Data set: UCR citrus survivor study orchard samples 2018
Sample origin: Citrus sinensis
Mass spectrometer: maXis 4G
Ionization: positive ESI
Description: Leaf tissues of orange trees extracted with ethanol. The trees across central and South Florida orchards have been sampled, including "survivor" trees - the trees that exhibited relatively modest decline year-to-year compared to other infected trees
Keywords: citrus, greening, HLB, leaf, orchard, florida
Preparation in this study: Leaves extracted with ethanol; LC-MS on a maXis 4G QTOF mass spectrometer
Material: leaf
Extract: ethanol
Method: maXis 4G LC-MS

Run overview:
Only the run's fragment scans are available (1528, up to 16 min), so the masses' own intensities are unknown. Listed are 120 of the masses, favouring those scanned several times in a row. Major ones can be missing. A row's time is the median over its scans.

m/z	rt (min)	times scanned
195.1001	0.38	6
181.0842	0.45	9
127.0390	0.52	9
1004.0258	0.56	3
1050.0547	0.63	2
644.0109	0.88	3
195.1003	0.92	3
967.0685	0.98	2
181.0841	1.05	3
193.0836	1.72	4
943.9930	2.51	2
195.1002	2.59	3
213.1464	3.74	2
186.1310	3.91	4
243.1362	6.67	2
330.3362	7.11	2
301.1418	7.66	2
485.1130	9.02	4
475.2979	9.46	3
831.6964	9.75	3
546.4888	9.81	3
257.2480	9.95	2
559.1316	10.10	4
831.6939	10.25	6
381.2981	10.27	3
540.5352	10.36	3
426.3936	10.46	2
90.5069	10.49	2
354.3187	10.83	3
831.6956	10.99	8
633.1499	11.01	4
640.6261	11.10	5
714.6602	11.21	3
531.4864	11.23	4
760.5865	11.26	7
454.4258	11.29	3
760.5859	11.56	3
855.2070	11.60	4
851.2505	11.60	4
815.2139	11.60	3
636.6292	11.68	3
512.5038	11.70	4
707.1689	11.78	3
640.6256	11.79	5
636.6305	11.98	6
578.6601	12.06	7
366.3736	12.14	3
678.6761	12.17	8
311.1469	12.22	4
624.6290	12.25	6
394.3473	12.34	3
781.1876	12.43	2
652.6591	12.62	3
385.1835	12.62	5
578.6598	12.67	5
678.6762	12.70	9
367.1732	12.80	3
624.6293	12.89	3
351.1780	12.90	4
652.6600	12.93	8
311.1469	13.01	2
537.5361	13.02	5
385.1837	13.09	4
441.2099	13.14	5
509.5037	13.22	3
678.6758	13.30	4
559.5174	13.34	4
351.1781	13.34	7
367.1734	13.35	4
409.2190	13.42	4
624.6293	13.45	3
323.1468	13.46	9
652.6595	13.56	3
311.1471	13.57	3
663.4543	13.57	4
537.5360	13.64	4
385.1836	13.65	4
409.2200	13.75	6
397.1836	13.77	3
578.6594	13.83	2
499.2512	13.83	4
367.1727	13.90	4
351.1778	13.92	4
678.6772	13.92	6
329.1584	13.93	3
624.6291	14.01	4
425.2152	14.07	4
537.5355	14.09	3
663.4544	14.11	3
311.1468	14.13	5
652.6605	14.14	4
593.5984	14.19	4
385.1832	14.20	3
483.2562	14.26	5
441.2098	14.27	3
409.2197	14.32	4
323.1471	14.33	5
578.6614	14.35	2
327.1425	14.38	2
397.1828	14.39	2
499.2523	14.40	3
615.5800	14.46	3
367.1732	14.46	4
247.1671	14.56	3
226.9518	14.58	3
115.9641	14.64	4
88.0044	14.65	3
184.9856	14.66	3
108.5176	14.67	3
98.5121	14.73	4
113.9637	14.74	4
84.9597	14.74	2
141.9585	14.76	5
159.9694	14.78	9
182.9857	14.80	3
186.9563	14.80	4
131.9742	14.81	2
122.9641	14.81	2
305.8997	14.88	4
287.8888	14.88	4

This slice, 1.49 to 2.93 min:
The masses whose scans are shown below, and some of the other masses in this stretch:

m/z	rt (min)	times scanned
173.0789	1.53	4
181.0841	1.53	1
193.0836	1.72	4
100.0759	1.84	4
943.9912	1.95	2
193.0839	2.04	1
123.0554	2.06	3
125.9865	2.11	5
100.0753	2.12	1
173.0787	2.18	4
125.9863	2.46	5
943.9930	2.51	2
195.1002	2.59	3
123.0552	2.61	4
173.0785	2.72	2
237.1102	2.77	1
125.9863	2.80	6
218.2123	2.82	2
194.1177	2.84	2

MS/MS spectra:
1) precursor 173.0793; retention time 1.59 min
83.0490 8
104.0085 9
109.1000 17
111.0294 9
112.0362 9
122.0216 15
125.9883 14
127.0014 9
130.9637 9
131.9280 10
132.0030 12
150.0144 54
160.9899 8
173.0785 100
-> Tentative composition C6H14NaO4+. This spectrum alone may not be enough to confirm it.

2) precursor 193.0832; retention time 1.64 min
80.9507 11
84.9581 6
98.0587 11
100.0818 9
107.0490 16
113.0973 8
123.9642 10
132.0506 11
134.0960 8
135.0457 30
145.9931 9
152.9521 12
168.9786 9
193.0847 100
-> Not annotated.

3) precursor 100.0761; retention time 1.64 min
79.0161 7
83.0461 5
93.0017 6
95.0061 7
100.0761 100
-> Tentative composition C5H10NO+. A better scan would help confirm this.

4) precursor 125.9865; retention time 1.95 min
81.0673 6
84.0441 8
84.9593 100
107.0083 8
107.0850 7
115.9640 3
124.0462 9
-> Reads as inorganic or metal-containing ion. A better scan would help confirm this. (p = 0.75)

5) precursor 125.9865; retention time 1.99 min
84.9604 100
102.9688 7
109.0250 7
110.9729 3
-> Reads as inorganic or metal-containing ion. A better scan would help confirm this. (p = 0.50)

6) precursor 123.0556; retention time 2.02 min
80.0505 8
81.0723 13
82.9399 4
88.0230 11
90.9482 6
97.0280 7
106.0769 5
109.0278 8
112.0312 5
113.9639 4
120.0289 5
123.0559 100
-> Tentative composition C6H7N2O+. A better scan would help confirm this.

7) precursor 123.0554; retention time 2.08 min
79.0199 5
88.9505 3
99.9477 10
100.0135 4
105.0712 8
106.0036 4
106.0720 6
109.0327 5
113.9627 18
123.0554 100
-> Tentative composition C6H7N2O+.

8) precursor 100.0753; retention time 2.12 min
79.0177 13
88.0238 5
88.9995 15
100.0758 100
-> Tentative composition C5H10NO+. A better scan would help confirm this.

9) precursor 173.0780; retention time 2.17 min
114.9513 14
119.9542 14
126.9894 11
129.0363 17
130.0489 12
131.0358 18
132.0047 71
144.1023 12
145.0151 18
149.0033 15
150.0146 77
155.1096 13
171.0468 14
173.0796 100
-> By mass alone: 130.0489 C5H8NO3+.

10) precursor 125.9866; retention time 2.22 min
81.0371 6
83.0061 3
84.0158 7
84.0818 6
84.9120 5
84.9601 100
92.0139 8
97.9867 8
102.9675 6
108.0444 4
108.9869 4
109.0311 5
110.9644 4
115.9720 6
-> Reads as inorganic or metal-containing ion. (p = 0.65)

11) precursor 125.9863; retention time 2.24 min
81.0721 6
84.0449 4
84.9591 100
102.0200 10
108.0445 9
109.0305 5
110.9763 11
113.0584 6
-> Reads as calcium adduct ion (CaC3H4NO2+). (p = 0.65)

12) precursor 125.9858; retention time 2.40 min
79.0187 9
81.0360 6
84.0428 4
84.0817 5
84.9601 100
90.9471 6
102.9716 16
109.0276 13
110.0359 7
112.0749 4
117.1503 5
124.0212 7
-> Reads as calcium adduct ion (CaC3H4NO2+). (p = 0.65)

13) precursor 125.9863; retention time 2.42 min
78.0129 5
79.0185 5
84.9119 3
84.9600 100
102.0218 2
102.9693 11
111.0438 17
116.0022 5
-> Reads as inorganic or metal-containing ion. (p = 0.80)

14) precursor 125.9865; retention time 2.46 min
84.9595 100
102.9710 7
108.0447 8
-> Reads as calcium adduct ion (CaC3H4NO2+). (p = 0.65)

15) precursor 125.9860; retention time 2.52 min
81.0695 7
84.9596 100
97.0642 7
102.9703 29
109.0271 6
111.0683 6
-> Reads as calcium adduct ion (CaC3H4NO2+). (p = 0.65)

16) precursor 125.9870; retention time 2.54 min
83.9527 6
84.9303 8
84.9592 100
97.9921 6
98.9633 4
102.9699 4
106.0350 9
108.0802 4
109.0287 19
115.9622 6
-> Reads as inorganic or metal-containing ion. (p = 0.80)

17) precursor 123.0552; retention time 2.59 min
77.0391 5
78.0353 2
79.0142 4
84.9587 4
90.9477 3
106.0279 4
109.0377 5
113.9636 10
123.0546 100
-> Likely formula C6H6N2O ([M+H]+, ion C6H7N2O+).

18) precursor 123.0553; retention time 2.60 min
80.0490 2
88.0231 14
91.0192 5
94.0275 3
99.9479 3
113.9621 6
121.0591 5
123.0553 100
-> Likely formula C6H6N2O ([M+H]+, ion C6H7N2O+).

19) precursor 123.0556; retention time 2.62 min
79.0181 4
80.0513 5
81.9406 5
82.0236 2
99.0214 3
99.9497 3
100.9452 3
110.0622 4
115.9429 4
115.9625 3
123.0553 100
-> Tentative composition C6H7N2O+.

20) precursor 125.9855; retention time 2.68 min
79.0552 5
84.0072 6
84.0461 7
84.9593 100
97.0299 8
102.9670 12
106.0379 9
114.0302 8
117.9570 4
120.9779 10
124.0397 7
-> Reads as calcium adduct ion (CaC3H4NO2+). (p = 0.89)

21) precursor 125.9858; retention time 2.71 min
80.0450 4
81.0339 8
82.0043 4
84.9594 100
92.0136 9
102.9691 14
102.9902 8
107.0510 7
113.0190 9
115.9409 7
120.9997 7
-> Reads as calcium adduct ion (CaC3H4NO2+). A better scan would help confirm this. (p = 0.88)

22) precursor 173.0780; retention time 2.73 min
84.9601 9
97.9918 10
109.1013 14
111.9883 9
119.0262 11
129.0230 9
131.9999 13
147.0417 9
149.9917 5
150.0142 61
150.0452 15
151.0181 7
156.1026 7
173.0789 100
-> Not annotated.

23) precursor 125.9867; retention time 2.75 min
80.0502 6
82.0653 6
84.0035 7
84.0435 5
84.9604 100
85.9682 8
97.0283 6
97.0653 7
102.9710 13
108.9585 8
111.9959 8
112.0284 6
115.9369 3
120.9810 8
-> Reads as calcium adduct ion (CaC3H4NO2+). (p = 0.65)

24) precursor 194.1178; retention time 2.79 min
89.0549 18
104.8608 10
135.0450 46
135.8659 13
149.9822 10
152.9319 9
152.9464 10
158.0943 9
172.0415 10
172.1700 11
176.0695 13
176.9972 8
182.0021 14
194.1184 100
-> Tentative composition C11H16NO2+. A better scan would help confirm this.

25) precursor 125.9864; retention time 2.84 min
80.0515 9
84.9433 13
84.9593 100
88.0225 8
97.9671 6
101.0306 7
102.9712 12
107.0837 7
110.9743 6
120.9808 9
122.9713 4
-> Reads as calcium adduct ion (CaC3H4NO2+). (p = 0.65)

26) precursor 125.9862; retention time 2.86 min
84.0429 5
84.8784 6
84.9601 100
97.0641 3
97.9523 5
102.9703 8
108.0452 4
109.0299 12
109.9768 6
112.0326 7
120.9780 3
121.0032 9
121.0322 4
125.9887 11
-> Reads as calcium adduct ion (CaC3H4NO2+). (p = 0.65)

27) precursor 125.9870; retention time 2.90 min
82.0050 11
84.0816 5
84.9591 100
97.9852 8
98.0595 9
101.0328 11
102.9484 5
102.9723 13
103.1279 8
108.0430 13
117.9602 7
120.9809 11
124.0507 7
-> Reads as calcium adduct ion (CaC3H4NO2+). (p = 0.65)

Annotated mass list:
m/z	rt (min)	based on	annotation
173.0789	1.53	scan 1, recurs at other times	tentatively C6H14NaO4+ (perhaps background, or a peak's tail)
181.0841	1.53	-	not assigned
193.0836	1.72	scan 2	not assigned
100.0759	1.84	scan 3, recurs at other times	tentatively C5H10NO+ (perhaps background, or a peak's tail)
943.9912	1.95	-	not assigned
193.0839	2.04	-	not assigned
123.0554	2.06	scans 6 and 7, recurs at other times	tentatively C6H7N2O+ (perhaps background, or a peak's tail)
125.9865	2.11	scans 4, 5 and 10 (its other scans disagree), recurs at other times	probably an inorganic or metal-containing ion (perhaps background, or a peak's tail)
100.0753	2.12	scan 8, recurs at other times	tentatively C5H10NO+ (perhaps background, or a peak's tail)
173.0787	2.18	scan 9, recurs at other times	not assigned (perhaps background, or a peak's tail)
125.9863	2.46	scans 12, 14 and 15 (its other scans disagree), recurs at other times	probably a calcium adduct ion (perhaps background, or a peak's tail)
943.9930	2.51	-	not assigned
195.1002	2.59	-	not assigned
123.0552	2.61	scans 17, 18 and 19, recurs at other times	probably C6H6N2O [M+H]+ (perhaps background, or a peak's tail)
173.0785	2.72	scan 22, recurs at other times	not assigned (perhaps background, or a peak's tail)
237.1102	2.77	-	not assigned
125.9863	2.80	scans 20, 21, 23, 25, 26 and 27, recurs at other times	probably a calcium adduct ion (perhaps background, or a peak's tail)
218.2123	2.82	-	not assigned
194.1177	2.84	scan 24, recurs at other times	tentatively C11H16NO2+ (perhaps background, or a peak's tail)